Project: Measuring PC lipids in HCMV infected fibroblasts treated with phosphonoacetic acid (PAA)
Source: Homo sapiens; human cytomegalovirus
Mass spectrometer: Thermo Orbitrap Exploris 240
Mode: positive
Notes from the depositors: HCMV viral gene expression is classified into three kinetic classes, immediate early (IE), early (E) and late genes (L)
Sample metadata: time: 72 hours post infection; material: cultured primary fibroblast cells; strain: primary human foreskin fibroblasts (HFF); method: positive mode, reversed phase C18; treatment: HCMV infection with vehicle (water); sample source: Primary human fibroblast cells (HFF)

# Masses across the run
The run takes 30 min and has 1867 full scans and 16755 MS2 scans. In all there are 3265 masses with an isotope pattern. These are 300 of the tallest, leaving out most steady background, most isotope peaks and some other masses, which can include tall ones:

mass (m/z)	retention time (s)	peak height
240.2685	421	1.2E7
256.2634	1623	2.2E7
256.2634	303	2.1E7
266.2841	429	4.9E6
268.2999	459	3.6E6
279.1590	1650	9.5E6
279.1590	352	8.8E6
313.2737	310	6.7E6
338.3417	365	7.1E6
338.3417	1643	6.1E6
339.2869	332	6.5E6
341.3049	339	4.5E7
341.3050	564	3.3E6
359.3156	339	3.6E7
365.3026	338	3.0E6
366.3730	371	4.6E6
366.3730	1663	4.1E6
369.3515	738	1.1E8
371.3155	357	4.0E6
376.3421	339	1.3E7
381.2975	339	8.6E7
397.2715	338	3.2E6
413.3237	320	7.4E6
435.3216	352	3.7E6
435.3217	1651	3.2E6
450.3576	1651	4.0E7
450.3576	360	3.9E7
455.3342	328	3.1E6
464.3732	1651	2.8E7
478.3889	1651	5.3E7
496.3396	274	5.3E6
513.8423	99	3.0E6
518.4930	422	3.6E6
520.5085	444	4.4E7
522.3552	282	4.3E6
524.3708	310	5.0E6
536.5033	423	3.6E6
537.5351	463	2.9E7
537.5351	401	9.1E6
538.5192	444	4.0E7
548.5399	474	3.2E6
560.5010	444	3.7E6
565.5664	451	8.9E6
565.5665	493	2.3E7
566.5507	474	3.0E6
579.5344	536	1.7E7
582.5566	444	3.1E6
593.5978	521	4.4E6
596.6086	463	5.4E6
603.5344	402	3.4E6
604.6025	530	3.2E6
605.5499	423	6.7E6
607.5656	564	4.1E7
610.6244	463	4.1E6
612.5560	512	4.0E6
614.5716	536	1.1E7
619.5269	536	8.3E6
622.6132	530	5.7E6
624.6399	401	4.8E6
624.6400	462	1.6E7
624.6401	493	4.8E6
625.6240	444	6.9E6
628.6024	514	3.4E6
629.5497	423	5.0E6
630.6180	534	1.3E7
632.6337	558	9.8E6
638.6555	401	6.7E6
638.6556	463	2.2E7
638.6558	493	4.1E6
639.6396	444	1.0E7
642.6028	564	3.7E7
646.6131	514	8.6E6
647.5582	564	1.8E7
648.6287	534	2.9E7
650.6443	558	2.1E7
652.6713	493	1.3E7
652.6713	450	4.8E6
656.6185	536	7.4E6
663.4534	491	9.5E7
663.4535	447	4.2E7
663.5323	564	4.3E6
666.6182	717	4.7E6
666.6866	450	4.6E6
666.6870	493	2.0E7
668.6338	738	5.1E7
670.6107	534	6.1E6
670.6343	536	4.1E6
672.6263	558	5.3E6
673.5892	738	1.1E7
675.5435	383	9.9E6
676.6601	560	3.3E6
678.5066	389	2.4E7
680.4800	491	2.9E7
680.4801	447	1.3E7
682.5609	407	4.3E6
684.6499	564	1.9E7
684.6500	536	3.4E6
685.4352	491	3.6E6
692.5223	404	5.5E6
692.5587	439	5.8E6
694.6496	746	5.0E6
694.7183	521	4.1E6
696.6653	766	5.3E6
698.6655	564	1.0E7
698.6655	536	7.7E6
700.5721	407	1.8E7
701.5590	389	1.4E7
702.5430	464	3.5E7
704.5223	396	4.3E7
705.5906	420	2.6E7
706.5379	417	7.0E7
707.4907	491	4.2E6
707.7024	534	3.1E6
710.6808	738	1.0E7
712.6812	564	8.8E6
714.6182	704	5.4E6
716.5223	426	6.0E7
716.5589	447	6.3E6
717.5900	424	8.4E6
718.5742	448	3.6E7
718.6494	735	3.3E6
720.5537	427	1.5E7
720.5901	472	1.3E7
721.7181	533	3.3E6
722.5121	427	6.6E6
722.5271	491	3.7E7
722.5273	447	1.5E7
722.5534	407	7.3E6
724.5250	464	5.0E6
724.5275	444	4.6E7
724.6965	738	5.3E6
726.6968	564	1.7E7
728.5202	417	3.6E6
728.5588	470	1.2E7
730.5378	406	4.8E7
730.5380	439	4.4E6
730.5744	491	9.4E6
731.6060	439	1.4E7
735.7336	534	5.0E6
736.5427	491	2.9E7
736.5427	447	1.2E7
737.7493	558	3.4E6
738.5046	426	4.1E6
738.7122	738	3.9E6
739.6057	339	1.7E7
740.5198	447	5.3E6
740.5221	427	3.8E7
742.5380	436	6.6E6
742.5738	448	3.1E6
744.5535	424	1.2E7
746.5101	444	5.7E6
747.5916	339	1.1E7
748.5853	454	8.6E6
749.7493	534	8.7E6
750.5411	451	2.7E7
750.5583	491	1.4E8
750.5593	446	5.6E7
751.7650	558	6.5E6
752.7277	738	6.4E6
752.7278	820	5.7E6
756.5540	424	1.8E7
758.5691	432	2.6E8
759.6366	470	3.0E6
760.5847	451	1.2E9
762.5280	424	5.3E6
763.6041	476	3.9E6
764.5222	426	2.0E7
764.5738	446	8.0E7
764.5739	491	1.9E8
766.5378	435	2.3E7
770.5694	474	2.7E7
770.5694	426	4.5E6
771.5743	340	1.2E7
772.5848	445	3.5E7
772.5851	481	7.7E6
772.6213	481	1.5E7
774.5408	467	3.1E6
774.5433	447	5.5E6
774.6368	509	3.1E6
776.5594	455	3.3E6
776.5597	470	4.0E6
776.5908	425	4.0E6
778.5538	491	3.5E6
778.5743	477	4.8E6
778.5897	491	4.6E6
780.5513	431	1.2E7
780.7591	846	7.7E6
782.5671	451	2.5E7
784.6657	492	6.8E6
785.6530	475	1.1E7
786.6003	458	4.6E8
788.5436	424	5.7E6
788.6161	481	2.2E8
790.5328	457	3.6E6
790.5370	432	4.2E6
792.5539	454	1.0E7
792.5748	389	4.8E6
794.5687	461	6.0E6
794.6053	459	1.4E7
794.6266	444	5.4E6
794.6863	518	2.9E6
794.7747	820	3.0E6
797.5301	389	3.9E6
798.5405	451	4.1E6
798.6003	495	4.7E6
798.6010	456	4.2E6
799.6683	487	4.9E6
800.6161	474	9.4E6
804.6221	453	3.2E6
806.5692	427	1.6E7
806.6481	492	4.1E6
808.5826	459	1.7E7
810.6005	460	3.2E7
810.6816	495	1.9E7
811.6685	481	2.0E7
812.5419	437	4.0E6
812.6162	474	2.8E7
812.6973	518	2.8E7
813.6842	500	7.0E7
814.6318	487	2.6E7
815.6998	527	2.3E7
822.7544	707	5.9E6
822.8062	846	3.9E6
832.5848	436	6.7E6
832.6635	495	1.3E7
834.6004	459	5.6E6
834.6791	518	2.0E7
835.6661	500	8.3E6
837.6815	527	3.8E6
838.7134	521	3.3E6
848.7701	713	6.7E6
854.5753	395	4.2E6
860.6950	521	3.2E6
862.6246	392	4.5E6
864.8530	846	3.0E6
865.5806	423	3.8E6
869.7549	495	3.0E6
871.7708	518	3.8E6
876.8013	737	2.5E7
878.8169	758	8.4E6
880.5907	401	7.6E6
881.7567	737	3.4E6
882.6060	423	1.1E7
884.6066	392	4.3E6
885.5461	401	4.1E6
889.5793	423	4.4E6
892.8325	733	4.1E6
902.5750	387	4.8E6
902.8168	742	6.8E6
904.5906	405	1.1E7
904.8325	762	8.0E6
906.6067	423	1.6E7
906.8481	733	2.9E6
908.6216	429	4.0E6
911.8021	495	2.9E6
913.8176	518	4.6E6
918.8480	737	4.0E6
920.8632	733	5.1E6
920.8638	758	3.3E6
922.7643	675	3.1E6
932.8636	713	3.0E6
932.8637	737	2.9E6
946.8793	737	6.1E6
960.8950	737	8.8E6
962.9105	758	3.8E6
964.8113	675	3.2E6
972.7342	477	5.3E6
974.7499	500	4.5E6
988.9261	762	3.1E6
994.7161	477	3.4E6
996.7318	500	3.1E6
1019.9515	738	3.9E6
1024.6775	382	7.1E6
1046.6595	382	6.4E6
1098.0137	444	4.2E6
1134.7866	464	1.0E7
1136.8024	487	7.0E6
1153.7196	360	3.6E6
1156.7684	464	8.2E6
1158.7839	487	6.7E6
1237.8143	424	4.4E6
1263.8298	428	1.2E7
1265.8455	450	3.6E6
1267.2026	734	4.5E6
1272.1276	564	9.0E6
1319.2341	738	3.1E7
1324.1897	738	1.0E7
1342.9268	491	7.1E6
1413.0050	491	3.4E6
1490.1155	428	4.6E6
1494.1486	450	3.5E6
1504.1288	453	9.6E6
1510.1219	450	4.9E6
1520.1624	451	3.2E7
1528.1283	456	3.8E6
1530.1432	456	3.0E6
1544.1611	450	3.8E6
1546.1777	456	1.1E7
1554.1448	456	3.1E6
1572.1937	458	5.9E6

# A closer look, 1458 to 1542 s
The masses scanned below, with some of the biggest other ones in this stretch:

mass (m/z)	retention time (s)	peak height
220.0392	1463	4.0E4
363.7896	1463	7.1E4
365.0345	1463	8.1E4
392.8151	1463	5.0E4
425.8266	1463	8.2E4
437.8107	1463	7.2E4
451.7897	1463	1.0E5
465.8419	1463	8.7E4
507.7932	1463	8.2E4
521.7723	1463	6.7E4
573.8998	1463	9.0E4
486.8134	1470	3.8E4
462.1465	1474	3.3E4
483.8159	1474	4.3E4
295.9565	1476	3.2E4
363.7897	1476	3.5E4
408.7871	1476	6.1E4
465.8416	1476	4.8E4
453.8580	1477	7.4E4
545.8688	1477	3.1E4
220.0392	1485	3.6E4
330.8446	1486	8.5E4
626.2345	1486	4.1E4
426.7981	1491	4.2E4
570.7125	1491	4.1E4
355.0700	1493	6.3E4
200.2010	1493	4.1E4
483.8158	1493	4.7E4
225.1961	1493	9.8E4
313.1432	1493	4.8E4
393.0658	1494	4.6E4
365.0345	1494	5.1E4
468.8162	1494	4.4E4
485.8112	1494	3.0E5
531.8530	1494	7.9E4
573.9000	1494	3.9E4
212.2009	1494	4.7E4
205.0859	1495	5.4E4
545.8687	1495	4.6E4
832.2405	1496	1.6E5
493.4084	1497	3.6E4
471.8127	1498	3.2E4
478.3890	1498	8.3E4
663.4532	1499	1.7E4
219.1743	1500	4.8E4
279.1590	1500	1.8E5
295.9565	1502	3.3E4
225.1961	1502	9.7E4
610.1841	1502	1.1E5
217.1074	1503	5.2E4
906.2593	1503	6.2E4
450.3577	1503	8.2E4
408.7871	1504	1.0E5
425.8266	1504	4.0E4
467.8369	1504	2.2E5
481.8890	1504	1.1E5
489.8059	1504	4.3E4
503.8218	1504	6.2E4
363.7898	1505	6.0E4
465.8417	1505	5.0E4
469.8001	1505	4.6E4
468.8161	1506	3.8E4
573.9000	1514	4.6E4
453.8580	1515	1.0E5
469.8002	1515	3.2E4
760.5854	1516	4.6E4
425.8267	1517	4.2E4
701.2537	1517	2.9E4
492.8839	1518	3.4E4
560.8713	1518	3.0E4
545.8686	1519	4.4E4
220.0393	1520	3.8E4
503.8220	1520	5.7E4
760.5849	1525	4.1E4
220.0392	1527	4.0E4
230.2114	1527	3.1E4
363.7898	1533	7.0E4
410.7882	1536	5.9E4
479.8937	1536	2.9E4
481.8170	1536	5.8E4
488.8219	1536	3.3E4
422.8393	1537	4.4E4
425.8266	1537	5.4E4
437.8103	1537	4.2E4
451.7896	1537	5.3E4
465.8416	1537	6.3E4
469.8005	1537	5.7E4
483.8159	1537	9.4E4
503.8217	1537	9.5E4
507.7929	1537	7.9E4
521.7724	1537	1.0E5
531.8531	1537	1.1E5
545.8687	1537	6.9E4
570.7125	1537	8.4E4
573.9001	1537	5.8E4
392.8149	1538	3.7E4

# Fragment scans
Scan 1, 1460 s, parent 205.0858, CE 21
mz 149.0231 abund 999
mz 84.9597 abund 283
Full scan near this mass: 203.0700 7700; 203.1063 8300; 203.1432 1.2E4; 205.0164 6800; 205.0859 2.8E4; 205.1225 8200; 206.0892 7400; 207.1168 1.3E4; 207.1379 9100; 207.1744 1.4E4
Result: Composition C12H13O3+; not identified further. This scan alone may not settle the call. Estimated probability 0.95.
Peaks:
- m/z 149.0231 C8H5O3+ (loss of C4H8)

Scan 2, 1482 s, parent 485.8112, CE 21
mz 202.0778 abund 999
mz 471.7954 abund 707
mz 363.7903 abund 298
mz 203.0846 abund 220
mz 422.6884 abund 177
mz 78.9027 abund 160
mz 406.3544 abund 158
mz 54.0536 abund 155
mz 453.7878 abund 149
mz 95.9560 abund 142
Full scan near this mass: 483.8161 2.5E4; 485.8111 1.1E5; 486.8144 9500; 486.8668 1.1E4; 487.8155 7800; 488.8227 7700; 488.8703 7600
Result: Likely inorganic or metal-containing ion. This scan alone may not settle the call. Estimated probability 0.78.

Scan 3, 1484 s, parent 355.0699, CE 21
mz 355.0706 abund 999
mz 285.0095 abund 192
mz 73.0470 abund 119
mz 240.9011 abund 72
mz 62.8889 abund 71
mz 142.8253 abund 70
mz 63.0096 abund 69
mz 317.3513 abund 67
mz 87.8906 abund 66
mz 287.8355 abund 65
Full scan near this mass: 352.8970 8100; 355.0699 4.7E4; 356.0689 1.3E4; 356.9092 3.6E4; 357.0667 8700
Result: Likely siloxane background ion. This scan alone may not settle the call. Estimated probability 0.93.

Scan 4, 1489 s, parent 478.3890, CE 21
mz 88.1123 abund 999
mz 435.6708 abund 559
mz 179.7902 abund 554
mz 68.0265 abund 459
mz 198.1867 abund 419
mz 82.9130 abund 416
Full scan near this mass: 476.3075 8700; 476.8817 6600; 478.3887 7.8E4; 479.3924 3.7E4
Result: Best ion formula, uncertain: C29H52NO4+.

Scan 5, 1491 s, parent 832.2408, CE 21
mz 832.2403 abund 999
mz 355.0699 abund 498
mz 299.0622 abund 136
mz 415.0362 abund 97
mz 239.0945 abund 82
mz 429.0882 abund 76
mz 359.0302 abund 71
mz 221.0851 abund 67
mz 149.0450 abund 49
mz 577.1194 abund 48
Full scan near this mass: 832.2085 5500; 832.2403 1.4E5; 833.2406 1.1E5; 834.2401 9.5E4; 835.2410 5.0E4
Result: Likely siloxane background ion. Estimated probability 0.95.

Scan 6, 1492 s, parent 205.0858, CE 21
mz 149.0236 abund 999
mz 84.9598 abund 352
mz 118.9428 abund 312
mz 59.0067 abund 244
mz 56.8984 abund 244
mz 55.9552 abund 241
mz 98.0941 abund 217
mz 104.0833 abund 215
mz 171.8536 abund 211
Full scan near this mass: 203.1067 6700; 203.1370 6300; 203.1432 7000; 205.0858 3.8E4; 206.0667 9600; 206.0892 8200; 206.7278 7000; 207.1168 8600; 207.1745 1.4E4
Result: C12H13O3+; most likely C12H12O3 as [M+H]+. No structure assigned.

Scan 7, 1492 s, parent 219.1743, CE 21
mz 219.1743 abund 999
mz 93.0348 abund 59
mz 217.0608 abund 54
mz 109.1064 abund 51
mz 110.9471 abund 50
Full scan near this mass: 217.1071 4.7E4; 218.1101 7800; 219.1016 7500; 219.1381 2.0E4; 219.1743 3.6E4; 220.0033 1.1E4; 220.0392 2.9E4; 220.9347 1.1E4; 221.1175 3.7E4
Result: Best ion formula, uncertain: C15H23O+.

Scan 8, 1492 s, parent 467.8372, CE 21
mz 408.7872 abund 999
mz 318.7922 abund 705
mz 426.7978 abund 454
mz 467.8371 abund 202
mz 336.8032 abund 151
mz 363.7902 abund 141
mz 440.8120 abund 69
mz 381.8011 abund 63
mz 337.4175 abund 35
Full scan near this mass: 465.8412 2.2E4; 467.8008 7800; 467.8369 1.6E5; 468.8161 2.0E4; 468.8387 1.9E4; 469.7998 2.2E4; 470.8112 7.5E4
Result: Likely inorganic or metal-containing ion. Estimated probability 0.80.

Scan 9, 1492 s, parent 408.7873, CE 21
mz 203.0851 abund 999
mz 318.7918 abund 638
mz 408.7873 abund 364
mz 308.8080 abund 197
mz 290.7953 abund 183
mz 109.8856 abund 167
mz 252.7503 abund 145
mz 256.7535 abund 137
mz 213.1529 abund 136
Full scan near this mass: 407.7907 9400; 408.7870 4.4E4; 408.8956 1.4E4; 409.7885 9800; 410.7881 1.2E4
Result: Likely inorganic or metal-containing ion. Estimated probability 0.80.

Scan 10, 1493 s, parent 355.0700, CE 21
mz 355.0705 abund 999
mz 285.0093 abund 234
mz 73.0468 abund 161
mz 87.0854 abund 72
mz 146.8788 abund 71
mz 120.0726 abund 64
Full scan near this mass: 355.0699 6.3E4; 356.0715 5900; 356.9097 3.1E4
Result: Likely siloxane background ion. This scan alone may not settle the call. Estimated probability 0.93.

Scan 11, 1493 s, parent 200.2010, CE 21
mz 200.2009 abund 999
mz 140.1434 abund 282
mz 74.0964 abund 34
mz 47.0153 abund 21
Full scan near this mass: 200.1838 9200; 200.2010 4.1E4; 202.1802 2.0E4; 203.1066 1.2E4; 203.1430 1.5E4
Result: C12H26NO+; most likely C12H25NO as [M+H]+. No structure assigned. Estimated probability 0.72.
Peaks:
- m/z 74.0964 C4H12N+
- m/z 140.1434 C9H18N+ (loss of C3H8O)
- m/z 200.2009 C12H26NO+ (precursor)

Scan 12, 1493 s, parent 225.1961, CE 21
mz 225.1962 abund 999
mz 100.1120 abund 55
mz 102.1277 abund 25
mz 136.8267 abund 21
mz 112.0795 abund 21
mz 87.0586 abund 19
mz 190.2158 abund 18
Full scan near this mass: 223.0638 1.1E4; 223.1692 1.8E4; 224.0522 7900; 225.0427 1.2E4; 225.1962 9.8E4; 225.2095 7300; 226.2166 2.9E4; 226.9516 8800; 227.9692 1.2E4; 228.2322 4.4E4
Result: Tentatively Dicyclohexylurea, O=C(NC1CCCCC1)NC1CCCCC1 (C13H24N2O, [M+H]+). Estimated probability 0.52.
Peaks:
- m/z 100.1120 C6H14N+
- m/z 102.1277 C6H16N+
- m/z 225.1962 C13H25N2O+ (precursor)
Ranked candidates for C13H24N2O [M+H]+:
- Dicyclohexylurea, O=C(NC1CCCCC1)NC1CCCCC1 0.52
- other 0.48

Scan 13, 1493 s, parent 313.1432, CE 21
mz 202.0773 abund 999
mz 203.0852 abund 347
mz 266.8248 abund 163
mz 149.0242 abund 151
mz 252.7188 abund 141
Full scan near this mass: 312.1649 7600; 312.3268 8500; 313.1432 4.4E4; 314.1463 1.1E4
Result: C19H21O4+; most likely C19H20O4 as [M+H]+. No structure assigned. Estimated probability 0.75.
Peaks:
- m/z 149.0242 C8H5O3+
- m/z 202.0773 C16H10+•
- m/z 203.0852 C16H11+

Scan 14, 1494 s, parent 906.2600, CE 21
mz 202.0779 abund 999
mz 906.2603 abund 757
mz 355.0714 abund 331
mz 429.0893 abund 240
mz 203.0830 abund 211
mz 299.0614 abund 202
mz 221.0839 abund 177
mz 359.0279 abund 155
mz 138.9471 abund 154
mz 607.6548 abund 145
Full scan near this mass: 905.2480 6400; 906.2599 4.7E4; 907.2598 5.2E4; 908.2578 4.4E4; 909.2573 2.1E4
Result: Likely siloxane background ion. Estimated probability 0.95.

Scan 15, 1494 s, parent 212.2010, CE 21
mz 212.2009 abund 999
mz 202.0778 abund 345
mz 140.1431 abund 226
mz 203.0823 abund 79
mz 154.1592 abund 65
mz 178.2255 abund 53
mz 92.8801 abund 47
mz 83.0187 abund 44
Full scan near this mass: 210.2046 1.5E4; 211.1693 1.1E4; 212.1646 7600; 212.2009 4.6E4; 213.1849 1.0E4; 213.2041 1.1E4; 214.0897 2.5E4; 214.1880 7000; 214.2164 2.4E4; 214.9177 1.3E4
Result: Best ion formula, uncertain: C13H26NO+.

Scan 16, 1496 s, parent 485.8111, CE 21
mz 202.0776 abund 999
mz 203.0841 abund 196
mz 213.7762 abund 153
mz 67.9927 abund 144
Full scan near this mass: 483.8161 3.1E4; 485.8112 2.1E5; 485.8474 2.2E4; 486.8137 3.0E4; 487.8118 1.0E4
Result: Likely inorganic or metal-containing ion. This scan alone may not settle the call. Estimated probability 0.78.

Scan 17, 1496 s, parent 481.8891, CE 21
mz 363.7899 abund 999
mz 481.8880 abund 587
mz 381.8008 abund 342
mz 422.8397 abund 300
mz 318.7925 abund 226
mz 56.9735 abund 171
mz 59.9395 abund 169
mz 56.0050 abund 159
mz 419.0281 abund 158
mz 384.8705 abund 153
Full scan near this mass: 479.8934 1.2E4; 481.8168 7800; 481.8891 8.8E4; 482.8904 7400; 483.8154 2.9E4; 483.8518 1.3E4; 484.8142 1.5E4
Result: Likely inorganic or metal-containing ion. This scan alone may not settle the call. Estimated probability 0.78.

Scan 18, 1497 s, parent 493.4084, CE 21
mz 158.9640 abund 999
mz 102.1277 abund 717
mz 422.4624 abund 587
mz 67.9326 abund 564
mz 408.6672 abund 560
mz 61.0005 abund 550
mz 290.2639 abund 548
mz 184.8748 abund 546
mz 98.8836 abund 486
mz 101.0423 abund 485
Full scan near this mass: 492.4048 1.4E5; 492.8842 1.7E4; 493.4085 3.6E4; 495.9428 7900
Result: Best ion formula, uncertain: C30H54NO4+. The selected precursor is its M+1 isotope peak.

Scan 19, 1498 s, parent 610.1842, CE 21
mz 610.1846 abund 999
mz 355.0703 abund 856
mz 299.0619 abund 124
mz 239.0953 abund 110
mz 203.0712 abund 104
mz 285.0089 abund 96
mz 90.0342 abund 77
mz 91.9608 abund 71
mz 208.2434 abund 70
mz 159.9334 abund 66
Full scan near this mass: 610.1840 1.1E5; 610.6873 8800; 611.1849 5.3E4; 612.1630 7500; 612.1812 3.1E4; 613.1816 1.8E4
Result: Likely siloxane background ion. This scan alone may not settle the call. Estimated probability 0.93.

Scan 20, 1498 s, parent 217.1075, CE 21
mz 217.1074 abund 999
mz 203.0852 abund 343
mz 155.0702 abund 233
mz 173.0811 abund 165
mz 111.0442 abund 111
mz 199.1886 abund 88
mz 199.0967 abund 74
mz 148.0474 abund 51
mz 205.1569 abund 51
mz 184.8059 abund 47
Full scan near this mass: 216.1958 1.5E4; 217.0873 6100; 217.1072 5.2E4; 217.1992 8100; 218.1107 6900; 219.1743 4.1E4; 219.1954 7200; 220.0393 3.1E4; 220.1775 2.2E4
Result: Losses from the precursor: H2O to 199.0967. No confident formula. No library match.

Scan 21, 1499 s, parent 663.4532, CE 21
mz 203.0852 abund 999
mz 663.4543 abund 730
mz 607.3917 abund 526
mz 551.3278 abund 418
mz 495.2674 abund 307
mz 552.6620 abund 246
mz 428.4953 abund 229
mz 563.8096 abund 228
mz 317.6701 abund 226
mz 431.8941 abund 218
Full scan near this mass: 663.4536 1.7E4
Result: Tentatively Tris(2,4-di-tert-butylphenyl)phosphate, CC(C)(C)c1ccc(OP(=O)(Oc2ccc(C(C)(C)C)cc2C(C)(C)C)Oc2ccc(C(C)(C)C)cc2C(C)(C)C)c(C(C)(C)C)c1 or a related isomer (C42H63O4P, [M+H]+).

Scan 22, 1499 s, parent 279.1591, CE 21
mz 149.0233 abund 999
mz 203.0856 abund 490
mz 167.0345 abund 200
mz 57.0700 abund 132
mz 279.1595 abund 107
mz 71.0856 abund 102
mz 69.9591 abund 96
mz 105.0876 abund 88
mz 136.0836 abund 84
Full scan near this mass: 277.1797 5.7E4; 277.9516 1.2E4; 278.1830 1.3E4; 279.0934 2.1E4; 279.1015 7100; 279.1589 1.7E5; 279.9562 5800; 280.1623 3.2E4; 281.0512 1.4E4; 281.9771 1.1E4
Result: Tentatively MEHP, CCCCC(CC)COC(=O)c1ccccc1C(=O)O (C16H22O4, [M+H]+). Estimated probability 0.64. Class: Benzene and substituted derivatives.
Peaks:
- m/z 57.0700 C4H9+
- m/z 71.0856 C5H11+
- m/z 149.0233 C8H5O3+
- m/z 167.0345 C8H7O4+
- m/z 279.1595 C16H23O4+ (precursor)
Ranked candidates for C16H22O4 [M+H]+:
- MEHP, CCCCC(CC)COC(=O)c1ccccc1C(=O)O 0.64
- Octyl hydrogen phthalate, CCCCCCCCOC(=O)c1ccccc1C(=O)O 0.04
- other 0.32

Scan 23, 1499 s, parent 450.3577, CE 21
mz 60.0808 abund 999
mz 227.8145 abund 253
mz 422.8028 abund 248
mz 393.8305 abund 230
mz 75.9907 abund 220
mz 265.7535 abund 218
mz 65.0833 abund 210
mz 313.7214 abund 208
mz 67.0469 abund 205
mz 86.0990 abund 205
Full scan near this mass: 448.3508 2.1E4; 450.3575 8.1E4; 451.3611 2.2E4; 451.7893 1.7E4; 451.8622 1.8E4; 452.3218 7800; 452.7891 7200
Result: Best ion formula, uncertain: C27H48NO4+. Some main peaks are unassigned, so the spectrum may be mixed.

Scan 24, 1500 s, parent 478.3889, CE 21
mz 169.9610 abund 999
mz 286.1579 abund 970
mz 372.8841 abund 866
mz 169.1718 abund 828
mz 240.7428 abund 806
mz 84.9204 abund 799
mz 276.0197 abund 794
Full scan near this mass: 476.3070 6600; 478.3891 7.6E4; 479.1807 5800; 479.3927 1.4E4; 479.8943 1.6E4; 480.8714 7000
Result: Best ion formula, uncertain: C29H52NO4+. This scan alone may not settle the call. Some main peaks are unassigned, so the spectrum may be mixed.

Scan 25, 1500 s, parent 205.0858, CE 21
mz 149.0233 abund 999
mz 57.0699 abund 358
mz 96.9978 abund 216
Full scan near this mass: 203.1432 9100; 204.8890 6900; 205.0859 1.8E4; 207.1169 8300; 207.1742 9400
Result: Composition C12H13O3+; not identified further. Estimated probability 1.00.
Peaks:
- m/z 57.0699 C4H9+
- m/z 149.0233 C8H5O3+ (loss of C4H8)

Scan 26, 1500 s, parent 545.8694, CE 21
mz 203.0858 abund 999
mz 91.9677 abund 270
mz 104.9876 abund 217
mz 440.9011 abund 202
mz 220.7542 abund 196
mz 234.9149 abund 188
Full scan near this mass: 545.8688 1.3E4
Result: Likely inorganic or metal-containing ion. Estimated probability 0.65.

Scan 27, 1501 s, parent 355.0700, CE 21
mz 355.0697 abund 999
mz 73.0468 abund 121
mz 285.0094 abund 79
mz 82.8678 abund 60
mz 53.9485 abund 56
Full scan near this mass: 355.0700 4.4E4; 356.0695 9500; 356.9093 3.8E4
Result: Likely siloxane background ion. This scan alone may not settle the call. Estimated probability 0.93.

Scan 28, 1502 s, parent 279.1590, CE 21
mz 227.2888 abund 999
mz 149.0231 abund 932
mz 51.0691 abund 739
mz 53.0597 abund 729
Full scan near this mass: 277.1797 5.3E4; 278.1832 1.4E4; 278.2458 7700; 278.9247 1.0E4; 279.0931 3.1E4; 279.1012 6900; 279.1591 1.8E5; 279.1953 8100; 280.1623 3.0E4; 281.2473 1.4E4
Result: Best ion formula, uncertain: C16H23O4+. Some main peaks are unassigned, so the spectrum may be mixed.

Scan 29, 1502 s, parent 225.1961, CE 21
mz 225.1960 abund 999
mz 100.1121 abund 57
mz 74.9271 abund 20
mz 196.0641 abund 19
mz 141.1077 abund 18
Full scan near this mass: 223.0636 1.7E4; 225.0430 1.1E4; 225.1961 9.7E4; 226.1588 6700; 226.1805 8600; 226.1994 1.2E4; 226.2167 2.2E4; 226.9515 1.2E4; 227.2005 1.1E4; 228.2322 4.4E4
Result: C13H25N2O+; most likely C13H24N2O as [M+H]+. No structure assigned.

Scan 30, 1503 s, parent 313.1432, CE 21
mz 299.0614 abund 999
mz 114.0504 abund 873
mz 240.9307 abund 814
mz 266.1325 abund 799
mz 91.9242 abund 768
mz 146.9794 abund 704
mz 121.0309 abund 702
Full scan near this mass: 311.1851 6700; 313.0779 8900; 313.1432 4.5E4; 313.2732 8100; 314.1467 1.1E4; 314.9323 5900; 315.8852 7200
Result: Best ion formula, uncertain: C19H21O4+. This scan alone may not settle the call. Some main peaks are unassigned, so the spectrum may be mixed.

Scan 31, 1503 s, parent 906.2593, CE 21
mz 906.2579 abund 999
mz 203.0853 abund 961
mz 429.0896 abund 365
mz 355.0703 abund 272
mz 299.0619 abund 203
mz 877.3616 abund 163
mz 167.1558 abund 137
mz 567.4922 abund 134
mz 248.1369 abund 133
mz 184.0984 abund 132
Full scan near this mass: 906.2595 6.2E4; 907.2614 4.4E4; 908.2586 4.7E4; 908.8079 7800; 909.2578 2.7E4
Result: Likely siloxane background ion. This scan alone may not settle the call. Estimated probability 0.93.

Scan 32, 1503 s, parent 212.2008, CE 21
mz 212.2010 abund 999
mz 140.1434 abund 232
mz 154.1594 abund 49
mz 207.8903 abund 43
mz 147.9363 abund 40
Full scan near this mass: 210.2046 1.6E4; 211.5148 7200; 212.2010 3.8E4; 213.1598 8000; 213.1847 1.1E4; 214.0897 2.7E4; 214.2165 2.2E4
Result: C13H26NO+; most likely C13H25NO as [M+H]+. No structure assigned. Estimated probability 0.74.
Peaks:
- m/z 140.1434 C9H18N+ (loss of C4H8O)
- m/z 154.1594 C10H20N+ (loss of C3H6O)
- m/z 212.2010 C13H26NO+ (precursor)

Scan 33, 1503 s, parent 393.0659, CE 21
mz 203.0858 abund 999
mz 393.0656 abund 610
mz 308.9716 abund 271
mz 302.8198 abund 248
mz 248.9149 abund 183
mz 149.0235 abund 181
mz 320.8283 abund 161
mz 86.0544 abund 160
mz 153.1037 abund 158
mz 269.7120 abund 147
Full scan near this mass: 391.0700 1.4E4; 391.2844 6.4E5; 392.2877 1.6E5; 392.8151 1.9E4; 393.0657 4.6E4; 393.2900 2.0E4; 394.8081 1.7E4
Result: Ranked ion formulas (unconfirmed): C19H19ClO5P+, score 0.09. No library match.

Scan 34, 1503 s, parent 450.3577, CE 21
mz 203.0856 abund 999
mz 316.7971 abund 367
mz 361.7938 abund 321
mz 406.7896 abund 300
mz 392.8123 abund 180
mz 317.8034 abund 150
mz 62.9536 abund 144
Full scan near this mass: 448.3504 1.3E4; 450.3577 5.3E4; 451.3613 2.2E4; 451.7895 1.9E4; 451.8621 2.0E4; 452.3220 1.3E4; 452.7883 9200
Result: Best ion formula, uncertain: C27H48NO4+. Some main peaks are unassigned, so the spectrum may be mixed.

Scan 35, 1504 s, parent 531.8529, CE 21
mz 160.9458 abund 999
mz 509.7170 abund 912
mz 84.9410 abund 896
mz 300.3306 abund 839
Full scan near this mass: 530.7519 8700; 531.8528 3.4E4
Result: Likely inorganic or metal-containing ion. Estimated probability 0.65.

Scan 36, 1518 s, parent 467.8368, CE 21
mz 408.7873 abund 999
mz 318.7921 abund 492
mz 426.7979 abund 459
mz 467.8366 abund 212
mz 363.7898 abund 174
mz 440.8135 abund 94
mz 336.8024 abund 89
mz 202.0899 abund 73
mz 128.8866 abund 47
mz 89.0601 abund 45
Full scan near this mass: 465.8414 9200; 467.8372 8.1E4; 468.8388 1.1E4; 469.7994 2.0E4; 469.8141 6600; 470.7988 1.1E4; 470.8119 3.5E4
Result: Likely inorganic or metal-containing ion. Estimated probability 0.80.

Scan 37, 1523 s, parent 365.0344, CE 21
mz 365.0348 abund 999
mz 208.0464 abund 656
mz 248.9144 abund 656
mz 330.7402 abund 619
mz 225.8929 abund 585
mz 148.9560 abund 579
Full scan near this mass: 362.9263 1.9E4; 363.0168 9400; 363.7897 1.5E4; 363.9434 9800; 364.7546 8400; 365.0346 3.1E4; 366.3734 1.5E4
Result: Likely inorganic or metal-containing ion. Estimated probability 0.65.

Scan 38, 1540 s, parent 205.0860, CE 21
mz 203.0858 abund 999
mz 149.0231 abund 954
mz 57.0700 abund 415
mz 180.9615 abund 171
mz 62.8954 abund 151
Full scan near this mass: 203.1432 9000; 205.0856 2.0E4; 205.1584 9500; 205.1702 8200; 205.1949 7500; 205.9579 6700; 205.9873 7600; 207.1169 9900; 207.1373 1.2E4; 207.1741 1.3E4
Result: Best ion formula, uncertain: C12H13O3+. Estimated probability 0.60. The spectrum may be mixed.
Peaks:
- m/z 57.0700 C4H9+
- m/z 149.0231 C8H5O3+ (loss of C4H8)

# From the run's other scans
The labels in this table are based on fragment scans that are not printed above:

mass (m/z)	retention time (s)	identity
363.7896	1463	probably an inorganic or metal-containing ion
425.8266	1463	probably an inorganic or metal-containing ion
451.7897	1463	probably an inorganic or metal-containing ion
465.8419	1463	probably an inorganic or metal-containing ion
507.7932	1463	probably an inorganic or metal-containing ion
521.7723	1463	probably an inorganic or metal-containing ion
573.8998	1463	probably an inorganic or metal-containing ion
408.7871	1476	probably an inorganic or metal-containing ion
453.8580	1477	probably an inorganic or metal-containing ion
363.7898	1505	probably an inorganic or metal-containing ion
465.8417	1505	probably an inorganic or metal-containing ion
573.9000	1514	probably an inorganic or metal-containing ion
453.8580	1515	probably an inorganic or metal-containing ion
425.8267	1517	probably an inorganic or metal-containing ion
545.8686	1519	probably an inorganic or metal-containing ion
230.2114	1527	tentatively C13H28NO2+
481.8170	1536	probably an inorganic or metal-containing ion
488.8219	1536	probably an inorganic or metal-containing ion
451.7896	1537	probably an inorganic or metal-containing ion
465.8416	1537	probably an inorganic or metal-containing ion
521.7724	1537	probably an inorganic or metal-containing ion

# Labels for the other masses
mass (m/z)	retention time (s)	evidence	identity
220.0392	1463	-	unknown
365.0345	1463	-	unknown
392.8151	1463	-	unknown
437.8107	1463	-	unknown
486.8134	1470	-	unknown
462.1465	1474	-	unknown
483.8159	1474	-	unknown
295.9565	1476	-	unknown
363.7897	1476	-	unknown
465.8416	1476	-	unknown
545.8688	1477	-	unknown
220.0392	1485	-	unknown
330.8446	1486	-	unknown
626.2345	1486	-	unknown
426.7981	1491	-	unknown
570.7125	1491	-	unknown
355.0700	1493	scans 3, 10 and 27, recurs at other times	probably a siloxane background ion (perhaps background, or a peak's tail)
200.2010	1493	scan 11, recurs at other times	probably C12H25NO [M+H]+ (perhaps background, or a peak's tail)
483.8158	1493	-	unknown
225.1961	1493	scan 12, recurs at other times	tentatively Dicyclohexylurea, C13H24N2O [M+H]+, usually a lab contaminant (perhaps background, or a peak's tail)
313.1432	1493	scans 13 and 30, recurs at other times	probably C19H20O4 [M+H]+ (perhaps background, or a peak's tail)
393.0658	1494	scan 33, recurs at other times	unknown (perhaps background, or a peak's tail)
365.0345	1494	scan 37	probably an inorganic or metal-containing ion
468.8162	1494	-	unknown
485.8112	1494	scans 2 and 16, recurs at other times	probably an inorganic or metal-containing ion (perhaps background, or a peak's tail)
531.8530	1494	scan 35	probably an inorganic or metal-containing ion
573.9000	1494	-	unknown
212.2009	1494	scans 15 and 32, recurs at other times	probably C13H25NO [M+H]+ (perhaps background, or a peak's tail)
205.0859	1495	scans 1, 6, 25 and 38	probably C12H12O3 [M+H]+
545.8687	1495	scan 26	probably an inorganic or metal-containing ion
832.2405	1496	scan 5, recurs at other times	probably a siloxane background ion (perhaps background, or a peak's tail)
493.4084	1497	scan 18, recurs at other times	perhaps an isotope peak of C30H54NO4+ (perhaps background, or a peak's tail)
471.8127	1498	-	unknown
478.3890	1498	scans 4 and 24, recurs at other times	tentatively C29H52NO4+ (perhaps background, or a peak's tail)
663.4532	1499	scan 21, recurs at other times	tentatively Tris(2,4-di-tert-butylphenyl)phosphate or an isomer, C42H63O4P [M+H]+, usually a lab contaminant (perhaps background, or a peak's tail)
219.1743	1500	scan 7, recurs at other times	tentatively C15H23O+ (perhaps background, or a peak's tail)
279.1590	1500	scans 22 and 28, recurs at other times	tentatively MEHP, C16H22O4 [M+H]+, usually a lab contaminant (perhaps background, or a peak's tail)
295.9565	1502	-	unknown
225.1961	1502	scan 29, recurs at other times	probably C13H24N2O [M+H]+ (perhaps background, or a peak's tail)
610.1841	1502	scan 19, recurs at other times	probably a siloxane background ion (perhaps background, or a peak's tail)
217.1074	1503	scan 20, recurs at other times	unknown (perhaps background, or a peak's tail)
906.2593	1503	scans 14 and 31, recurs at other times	probably a siloxane background ion (perhaps background, or a peak's tail)
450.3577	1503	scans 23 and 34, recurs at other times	tentatively C27H48NO4+ (the spectrum may be mixed) (perhaps background, or a peak's tail)
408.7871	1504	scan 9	probably an inorganic or metal-containing ion
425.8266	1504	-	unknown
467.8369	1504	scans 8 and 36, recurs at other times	probably an inorganic or metal-containing ion (perhaps background, or a peak's tail)
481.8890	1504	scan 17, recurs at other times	probably an inorganic or metal-containing ion (perhaps background, or a peak's tail)
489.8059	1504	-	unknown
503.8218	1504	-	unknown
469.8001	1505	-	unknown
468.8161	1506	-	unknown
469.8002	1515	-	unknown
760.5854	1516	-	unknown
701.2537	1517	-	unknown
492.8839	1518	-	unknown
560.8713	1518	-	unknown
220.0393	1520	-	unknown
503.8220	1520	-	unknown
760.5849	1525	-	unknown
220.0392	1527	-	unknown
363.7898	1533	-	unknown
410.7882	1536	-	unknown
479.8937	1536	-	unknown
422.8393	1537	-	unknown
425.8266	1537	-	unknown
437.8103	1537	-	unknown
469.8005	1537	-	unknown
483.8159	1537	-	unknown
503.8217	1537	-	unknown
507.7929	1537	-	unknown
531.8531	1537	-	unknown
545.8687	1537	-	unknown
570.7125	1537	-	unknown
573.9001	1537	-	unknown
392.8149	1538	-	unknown